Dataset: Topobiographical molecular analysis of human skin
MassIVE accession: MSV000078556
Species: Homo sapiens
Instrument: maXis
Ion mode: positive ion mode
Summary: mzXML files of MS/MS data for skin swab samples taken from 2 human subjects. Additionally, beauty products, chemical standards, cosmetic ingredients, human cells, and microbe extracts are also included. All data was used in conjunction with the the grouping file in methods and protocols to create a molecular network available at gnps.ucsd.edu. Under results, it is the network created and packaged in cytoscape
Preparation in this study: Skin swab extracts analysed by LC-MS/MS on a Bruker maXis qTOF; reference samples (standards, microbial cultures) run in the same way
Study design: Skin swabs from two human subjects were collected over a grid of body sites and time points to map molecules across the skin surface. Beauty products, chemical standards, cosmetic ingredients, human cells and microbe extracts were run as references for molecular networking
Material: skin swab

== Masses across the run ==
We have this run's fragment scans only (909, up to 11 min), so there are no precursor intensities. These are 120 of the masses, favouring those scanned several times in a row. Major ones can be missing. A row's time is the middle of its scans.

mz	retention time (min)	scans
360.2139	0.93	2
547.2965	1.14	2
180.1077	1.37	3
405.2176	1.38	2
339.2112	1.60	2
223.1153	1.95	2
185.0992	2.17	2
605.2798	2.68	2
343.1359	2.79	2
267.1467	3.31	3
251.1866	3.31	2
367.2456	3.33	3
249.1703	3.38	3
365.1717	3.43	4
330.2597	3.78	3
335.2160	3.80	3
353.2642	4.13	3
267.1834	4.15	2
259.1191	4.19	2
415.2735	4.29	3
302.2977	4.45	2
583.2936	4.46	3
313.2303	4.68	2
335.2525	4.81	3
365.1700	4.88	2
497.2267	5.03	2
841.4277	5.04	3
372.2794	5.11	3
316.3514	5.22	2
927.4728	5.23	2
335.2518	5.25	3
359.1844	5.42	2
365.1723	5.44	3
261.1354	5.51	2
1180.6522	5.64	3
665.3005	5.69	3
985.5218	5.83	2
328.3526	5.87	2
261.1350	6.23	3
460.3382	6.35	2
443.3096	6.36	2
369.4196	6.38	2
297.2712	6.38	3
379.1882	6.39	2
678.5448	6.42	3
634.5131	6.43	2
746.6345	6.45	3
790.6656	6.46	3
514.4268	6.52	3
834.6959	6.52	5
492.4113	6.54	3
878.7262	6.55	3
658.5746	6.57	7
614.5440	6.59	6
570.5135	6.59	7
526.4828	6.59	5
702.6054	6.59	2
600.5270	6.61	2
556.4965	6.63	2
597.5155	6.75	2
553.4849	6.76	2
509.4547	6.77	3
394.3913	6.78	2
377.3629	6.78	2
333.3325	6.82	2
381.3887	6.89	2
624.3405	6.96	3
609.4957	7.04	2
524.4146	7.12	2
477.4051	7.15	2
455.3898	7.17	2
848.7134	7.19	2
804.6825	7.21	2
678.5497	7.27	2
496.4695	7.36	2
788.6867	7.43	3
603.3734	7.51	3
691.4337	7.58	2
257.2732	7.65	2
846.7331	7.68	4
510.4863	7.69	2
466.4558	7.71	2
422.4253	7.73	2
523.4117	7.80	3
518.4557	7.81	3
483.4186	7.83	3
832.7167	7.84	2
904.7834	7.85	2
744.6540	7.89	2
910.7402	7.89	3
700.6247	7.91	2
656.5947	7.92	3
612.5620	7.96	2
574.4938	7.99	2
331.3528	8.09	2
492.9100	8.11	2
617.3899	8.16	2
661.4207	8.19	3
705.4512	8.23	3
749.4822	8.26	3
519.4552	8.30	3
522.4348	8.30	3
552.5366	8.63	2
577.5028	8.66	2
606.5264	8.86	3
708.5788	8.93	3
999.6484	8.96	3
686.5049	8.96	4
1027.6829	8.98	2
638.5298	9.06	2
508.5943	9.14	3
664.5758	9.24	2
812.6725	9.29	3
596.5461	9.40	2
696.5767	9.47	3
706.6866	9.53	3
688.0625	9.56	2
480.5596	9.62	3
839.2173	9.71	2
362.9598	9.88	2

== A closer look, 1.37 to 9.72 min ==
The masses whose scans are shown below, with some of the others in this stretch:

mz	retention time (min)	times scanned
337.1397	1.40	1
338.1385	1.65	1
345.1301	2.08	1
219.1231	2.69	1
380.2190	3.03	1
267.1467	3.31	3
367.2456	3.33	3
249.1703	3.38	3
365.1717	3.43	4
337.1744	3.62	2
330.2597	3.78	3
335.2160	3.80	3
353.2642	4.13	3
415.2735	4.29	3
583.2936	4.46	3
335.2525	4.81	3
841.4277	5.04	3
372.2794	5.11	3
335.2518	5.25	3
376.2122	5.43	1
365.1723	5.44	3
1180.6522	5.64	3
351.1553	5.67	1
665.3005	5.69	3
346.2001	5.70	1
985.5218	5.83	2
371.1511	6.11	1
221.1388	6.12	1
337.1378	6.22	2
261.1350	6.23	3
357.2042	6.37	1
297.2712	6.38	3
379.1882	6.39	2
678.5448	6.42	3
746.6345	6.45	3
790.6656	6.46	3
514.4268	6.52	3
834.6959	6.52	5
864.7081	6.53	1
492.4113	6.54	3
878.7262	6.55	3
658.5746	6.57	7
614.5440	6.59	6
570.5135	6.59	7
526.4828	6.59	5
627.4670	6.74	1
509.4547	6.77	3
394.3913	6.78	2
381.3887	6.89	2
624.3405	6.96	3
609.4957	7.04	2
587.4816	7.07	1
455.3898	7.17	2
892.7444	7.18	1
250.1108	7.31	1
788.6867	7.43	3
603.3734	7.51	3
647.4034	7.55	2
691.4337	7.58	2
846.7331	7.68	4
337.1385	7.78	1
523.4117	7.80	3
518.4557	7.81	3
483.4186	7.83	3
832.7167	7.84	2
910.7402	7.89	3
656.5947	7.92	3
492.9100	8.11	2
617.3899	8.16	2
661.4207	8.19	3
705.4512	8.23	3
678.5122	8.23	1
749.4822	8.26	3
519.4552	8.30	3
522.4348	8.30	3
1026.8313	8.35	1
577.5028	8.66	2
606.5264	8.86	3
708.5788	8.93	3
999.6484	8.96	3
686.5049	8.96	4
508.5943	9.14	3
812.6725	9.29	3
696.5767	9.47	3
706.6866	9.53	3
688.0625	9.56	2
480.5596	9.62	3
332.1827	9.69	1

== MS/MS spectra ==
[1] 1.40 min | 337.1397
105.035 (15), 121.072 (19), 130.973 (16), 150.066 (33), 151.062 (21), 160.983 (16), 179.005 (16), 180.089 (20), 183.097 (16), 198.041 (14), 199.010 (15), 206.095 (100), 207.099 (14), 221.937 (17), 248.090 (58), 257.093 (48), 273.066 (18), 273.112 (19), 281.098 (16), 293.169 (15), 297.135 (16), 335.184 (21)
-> Best ion formula, uncertain: C19H22NaO4+. This ion alone may not settle the call.
Fragment ions: 273.112 C16H17O4+ (loss of C3H5Na); 183.097 C8H16NaO3+; 105.035 C7H5O+

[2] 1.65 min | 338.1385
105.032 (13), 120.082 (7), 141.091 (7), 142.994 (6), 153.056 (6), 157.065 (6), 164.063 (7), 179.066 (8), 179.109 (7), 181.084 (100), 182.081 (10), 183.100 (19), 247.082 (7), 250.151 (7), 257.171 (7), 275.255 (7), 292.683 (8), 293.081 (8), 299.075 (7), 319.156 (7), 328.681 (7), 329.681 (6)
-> Best ion formula, uncertain: C18H21NNaO4+. This ion alone may not settle the call.
Fragment ions: 182.081 C9H12NO3+; 179.066 C8H12NaO3+; 157.065 C11H9O+; 141.091 C8H13O2+; 120.082 C8H10N+

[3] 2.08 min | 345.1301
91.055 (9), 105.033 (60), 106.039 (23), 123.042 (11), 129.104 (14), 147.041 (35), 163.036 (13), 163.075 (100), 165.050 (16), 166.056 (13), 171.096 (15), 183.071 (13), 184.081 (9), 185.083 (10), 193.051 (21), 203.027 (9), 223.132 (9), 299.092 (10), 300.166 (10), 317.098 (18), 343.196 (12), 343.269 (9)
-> Best ion formula, uncertain: C19H21O6+. This scan alone may not settle the call.
Fragment ions: 317.098 C17H17O6+ (loss of C2H4); 299.092 C17H15O5+ (loss of C2H6O); 163.075 C10H11O2+; 147.041 C9H7O2+; 123.042 C7H7O2+; 105.033 C7H5O+; 91.055 C7H7+

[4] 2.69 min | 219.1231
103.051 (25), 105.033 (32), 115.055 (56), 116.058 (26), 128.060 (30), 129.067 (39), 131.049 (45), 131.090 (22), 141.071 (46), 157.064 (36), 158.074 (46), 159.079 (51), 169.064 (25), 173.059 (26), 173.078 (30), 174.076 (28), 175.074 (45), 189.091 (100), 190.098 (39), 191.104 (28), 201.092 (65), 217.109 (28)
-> Best ion formula, uncertain: C10H19O5+. This scan alone may not settle the call.

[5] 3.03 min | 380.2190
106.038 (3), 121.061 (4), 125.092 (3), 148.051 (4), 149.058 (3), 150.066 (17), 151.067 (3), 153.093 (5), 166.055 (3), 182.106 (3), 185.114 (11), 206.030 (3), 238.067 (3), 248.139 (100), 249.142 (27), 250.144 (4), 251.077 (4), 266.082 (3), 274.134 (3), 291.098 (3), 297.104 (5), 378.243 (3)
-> Best ion formula, uncertain: C19H30N3O5+.
Fragment ions: 150.066 C7H8N3O+; 148.051 C7H6N3O+; 121.061 C3H9N2O3+

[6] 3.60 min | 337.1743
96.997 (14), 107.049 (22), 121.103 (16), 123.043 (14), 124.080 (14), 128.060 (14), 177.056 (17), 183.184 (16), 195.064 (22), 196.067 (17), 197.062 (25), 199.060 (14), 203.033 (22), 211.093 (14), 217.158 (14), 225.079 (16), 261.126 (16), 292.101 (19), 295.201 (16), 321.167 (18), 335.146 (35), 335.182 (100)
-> Best ion formula, uncertain: C20H26NaO3+. This ion alone may not settle the call.

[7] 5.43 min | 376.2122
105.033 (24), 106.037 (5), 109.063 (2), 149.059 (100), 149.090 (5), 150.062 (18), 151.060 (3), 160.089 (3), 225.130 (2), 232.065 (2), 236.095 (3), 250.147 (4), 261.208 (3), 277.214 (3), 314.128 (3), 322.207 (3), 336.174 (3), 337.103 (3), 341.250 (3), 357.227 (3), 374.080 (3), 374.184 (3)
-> Best ion formula, uncertain: C21H30NO5+.
Fragment ions: 149.059 C9H9O2+; 105.033 C7H5O+

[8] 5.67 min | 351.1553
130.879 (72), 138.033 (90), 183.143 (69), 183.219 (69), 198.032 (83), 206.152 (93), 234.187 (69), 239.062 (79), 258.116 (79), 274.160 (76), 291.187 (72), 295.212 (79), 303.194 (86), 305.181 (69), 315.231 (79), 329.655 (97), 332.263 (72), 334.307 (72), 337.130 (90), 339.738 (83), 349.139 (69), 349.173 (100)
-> Best ion formula, uncertain: C20H24NaO4+. This ion alone may not settle the call.

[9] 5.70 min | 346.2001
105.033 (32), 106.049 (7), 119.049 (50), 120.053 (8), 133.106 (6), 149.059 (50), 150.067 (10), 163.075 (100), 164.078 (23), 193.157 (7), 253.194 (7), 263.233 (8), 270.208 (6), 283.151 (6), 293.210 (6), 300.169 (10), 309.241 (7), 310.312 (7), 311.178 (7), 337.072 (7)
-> Best ion formula, uncertain: C20H28NO4+.
Fragment ions: 253.194 C19H25+ (loss of CH3NO4); 193.157 C13H21O+; 163.075 C10H11O2+; 149.059 C9H9O2+; 119.049 C8H7O+; 105.033 C7H5O+

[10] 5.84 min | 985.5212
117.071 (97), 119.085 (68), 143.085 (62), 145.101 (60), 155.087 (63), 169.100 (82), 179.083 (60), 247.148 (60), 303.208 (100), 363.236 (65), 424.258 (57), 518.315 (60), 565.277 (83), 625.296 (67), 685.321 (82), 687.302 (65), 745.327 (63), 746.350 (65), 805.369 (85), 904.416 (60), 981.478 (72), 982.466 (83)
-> Best ion formula, uncertain: C51H78NaO17+. This ion alone may not settle the call.
Fragment ions: 805.369 C41H57O16+; 363.236 C18H35O7+; 247.148 C19H19+; 169.100 C13H13+; 145.101 C11H13+; 143.085 C11H11+; 119.085 C9H11+; 117.071 C9H9+

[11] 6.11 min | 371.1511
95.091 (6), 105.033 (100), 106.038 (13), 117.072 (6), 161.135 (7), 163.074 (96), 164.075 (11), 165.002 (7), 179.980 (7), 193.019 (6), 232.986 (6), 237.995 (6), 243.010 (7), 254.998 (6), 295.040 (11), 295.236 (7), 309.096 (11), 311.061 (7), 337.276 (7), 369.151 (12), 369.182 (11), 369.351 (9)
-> Best ion formula, uncertain: C21H23O6+. This scan alone may not settle the call.
Fragment ions: 163.074 C10H11O2+; 105.033 C7H5O+

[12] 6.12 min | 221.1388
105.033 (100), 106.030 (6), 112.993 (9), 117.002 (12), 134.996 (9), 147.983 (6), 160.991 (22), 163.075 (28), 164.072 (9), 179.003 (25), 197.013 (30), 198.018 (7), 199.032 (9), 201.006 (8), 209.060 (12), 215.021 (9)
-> Best ion formula, uncertain: C10H21O5+. May be an in-source fragment. Some main peaks are unassigned, so the spectrum may be mixed.

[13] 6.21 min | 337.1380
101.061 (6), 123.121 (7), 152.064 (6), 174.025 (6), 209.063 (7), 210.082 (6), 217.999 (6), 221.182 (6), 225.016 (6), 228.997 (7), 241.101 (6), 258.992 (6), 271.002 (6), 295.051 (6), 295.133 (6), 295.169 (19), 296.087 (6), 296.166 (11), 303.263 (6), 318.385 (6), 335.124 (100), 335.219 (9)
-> Best ion formula, uncertain: C19H22NaO4+. This ion alone may not settle the call.

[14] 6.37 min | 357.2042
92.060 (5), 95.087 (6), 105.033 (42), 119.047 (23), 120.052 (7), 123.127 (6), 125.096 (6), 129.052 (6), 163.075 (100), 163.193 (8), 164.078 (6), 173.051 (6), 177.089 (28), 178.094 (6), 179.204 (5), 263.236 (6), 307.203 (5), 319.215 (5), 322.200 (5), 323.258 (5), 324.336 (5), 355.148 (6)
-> Ion C22H29O4+, likely [M+H]+ of C22H28O4; structure open.
Fragment ions: 177.089 C11H13O2+; 163.075 C10H11O2+; 129.052 C6H9O3+; 125.096 C8H13O+; 119.047 C8H7O+; 105.033 C7H5O+

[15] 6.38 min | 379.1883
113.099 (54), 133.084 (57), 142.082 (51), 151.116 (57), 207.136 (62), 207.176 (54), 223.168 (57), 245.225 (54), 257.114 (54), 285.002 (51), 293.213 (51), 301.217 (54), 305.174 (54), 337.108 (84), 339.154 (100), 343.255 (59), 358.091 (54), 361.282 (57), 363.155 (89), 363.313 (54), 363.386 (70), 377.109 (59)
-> Comes out with scan 14, and the two masses fit one molecule, C22H28O4, as [M+H]+ there and [M+Na]+ here. So this ion is probably C22H28NaO4+.

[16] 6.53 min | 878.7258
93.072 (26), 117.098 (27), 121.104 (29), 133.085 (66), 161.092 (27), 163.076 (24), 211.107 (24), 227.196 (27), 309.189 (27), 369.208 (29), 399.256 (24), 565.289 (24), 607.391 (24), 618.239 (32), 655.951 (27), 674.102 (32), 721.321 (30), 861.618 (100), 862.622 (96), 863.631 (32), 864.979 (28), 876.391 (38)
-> Best ion formula, uncertain: C56H96NO6+. This scan alone may not settle the call.

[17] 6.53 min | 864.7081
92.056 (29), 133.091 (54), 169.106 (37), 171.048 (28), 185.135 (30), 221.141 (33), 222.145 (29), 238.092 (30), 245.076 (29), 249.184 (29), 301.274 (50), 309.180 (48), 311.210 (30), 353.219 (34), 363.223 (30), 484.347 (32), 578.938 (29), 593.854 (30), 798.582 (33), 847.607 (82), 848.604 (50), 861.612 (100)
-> Best ion formula, uncertain: C55H94NO6+.

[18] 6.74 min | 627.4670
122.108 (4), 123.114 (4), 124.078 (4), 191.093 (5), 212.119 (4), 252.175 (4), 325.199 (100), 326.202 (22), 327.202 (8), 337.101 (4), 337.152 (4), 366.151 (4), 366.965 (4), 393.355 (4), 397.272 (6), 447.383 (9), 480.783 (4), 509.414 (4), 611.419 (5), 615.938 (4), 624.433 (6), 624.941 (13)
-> [M+H]+ of C32H66O11; a weak lead is CCCCCCCCCCCCOCCOCCOCCOCCOCCOCCOCCOCCOCCOCCO or something close to it. This scan alone may not settle the call.
Fragment ions: 447.383 C29H51O3+; 325.199 C18H29O5+

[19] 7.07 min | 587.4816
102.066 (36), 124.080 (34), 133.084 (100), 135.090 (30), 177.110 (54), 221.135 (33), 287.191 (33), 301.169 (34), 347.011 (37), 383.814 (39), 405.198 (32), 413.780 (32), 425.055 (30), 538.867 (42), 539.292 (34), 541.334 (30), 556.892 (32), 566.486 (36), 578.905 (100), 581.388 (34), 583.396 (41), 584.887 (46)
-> Best ion formula, uncertain: C34H67O7+. This scan alone may not settle the call.

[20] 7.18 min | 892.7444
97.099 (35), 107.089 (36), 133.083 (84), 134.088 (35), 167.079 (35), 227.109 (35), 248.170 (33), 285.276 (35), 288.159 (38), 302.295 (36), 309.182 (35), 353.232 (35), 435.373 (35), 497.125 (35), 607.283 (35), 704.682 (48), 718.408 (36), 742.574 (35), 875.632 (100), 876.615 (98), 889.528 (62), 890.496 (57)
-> Best ion formula, uncertain: C57H98NO6+. This scan alone may not settle the call.

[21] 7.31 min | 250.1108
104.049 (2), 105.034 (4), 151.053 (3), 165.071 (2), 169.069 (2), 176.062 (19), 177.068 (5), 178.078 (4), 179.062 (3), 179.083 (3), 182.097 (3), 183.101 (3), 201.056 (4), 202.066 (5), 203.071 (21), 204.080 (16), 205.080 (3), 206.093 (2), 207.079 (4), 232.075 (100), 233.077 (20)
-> Likely calcium adduct ion: CaC12H20NO2+.

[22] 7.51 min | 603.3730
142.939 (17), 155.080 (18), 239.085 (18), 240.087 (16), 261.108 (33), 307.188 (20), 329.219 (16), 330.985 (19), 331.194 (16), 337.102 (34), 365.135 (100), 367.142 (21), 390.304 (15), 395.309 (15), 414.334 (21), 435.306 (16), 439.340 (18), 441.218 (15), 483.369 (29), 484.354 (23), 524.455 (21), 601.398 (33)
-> Best ion formula, uncertain: C28H59O11S+. This ion alone may not settle the call.

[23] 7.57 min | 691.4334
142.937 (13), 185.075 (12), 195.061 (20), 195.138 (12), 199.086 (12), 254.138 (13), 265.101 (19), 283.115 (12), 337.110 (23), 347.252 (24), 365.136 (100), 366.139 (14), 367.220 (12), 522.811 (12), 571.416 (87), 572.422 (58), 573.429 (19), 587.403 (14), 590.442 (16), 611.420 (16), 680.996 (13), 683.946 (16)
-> Best ion formula, uncertain: C34H68KO11+. This ion alone may not settle the call.

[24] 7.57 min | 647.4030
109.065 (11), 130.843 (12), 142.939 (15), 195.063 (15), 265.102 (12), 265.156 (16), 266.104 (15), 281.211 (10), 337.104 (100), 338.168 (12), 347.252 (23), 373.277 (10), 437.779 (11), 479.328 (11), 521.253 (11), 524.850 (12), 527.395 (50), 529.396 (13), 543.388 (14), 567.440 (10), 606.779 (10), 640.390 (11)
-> Best ion formula, uncertain: C30H63O12S+. This ion alone may not settle the call.

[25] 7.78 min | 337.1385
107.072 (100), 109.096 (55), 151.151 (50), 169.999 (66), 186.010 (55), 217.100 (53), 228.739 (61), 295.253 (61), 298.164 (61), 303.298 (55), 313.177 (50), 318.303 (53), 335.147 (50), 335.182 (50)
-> Best ion formula, uncertain: C19H22NaO4+. This ion alone may not settle the call.

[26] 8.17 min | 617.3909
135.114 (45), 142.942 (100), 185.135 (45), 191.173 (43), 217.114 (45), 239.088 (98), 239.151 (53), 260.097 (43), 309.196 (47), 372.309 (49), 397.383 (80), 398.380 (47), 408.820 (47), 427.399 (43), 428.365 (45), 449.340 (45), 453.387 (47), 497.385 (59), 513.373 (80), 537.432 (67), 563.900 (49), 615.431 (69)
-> Best ion formula, uncertain: C29H61O11S+. This ion alone may not settle the call.

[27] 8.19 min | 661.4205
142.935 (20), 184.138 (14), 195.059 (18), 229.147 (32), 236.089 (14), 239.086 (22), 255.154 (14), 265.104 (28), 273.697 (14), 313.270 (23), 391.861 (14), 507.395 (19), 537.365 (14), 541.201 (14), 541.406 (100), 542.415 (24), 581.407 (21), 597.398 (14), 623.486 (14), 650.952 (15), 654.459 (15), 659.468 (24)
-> Best ion formula, uncertain: C31H65O12S+. This ion alone may not settle the call.

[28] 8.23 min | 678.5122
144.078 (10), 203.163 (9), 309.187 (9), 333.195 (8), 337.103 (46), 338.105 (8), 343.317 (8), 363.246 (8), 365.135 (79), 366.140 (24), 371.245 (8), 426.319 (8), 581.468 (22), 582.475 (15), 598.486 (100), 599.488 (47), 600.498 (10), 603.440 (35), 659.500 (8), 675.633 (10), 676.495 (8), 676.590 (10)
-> Best ion formula, uncertain: C36H72NO10+. This ion alone may not settle the call.

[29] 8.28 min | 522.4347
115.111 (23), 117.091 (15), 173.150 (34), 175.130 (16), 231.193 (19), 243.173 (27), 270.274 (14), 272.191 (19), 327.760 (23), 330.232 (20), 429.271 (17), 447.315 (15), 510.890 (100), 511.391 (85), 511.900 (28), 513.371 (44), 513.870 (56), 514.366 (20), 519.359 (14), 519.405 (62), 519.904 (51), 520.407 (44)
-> Composition C28H60NO7+; not identified further. This scan alone may not settle the call. Some main peaks are unassigned, so the spectrum may be mixed.

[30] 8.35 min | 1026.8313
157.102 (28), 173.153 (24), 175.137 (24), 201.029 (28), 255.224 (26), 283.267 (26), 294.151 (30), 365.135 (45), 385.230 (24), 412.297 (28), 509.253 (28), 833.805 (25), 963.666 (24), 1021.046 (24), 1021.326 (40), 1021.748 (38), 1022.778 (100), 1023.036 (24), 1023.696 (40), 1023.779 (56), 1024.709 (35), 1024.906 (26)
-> Best ion formula, uncertain: C56H116NO14+. This ion alone may not settle the call.

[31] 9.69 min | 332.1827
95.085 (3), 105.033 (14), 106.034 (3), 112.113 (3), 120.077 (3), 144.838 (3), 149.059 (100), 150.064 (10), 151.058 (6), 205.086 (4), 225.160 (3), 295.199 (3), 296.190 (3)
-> Best ion formula, uncertain: C19H26NO4+. This scan alone may not settle the call.
Fragment ions: 149.059 C9H9O2+; 105.033 C7H5O+

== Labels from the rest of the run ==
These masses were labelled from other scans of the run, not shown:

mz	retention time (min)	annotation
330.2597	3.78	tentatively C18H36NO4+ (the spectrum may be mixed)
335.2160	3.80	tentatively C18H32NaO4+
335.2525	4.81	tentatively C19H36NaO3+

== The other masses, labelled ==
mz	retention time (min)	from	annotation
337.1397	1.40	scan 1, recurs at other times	tentatively C19H22NaO4+ (perhaps background, or a peak's tail)
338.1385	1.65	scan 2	tentatively C18H21NNaO4+
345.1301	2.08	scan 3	tentatively C19H21O6+
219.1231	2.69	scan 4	tentatively C10H19O5+
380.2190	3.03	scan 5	tentatively C19H30N3O5+
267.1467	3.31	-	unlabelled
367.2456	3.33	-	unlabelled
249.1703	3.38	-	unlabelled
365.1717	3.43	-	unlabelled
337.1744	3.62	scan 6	tentatively C20H26NaO3+
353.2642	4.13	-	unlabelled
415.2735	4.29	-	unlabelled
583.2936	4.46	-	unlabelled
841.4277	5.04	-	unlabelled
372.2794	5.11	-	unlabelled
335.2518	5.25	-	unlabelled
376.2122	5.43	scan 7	tentatively C21H30NO5+
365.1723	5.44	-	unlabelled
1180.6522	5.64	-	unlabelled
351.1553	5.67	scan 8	tentatively C20H24NaO4+
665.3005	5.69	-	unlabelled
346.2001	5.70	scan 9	tentatively C20H28NO4+
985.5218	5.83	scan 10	tentatively C51H78NaO17+
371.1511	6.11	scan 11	tentatively C21H23O6+
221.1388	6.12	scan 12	tentatively C10H21O5+ (the spectrum may be mixed)
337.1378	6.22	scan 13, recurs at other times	tentatively C19H22NaO4+ (perhaps background, or a peak's tail)
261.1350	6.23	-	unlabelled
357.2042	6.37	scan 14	probably C22H28O4 [M+H]+
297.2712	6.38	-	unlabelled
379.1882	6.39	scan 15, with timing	probably [M+Na]+ of the molecule that gives 357.2042 (C22H28O4)
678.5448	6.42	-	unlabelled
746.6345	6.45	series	probably a PEG-type polymer or detergent, one of a series 44.026 Da apart in neutral mass
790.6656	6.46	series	probably a PEG-type polymer or detergent, one of a series 44.026 Da apart in neutral mass
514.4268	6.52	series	probably a PEG-type polymer or detergent, one of a series 44.026 Da apart in neutral mass
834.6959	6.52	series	probably a PEG-type polymer or detergent, one of a series 44.026 Da apart in neutral mass
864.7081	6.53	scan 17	tentatively C55H94NO6+
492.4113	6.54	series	probably a PEG-type polymer or detergent, one of a series 44.026 Da apart in neutral mass
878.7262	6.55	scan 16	tentatively C56H96NO6+, in a PEG-type series, so probably a contaminant
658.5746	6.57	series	probably a PEG-type polymer or detergent, one of a series 44.026 Da apart in neutral mass
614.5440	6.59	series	probably a PEG-type polymer or detergent, one of a series 44.026 Da apart in neutral mass
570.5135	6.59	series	probably a PEG-type polymer or detergent, one of a series 44.026 Da apart in neutral mass
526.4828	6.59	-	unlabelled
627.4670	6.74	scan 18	tentatively CCCCCCCCCCCCOCCOCCOCCOCCOCCOCCOCCOCCOCCOCCO or an isomer, C32H66O11 [M+H]+, usually a lab contaminant
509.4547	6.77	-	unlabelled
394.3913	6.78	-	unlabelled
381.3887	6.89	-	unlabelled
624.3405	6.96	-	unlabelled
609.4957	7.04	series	probably a PEG-type polymer or detergent, one of a series 44.026 Da apart in neutral mass
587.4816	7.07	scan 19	tentatively C34H67O7+, in a PEG-type series, so probably a contaminant
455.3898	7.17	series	probably a PEG-type polymer or detergent, one of a series 44.026 Da apart in neutral mass
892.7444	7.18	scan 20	tentatively C57H98NO6+
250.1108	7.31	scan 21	probably a calcium adduct ion
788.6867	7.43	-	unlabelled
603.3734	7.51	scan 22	tentatively C28H59O11S+, in a PEG-type series, so probably a contaminant
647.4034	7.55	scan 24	tentatively C30H63O12S+, in a PEG-type series, so probably a contaminant
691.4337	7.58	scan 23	tentatively C34H68KO11+, in a PEG-type series, so probably a contaminant
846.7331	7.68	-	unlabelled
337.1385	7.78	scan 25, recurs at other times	tentatively C19H22NaO4+ (perhaps background, or a peak's tail)
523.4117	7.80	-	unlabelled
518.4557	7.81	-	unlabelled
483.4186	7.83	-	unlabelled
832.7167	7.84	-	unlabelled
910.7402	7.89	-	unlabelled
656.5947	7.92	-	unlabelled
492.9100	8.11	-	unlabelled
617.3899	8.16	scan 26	tentatively C29H61O11S+, in a PEG-type series, so probably a contaminant
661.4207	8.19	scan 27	tentatively C31H65O12S+, in a PEG-type series, so probably a contaminant
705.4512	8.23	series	probably a PEG-type polymer or detergent, one of a series 44.026 Da apart in neutral mass
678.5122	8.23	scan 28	tentatively C36H72NO10+
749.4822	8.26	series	probably a PEG-type polymer or detergent, one of a series 44.026 Da apart in neutral mass
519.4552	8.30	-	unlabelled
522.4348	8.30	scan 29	probably C28H60NO7+ (the spectrum may be mixed)
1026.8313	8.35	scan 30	tentatively C56H116NO14+
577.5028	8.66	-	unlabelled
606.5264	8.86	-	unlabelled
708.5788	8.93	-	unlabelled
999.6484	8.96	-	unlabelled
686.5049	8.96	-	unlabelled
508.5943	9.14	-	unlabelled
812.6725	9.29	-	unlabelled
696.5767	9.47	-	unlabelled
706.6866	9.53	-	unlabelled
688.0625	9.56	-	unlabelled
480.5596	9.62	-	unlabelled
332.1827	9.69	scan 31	tentatively C19H26NO4+

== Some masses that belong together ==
- At 6.37 min, 2 masses probably come from one molecule, C22H28O4: 357.2042 [M+H]+ and 379.1882 [M+Na]+.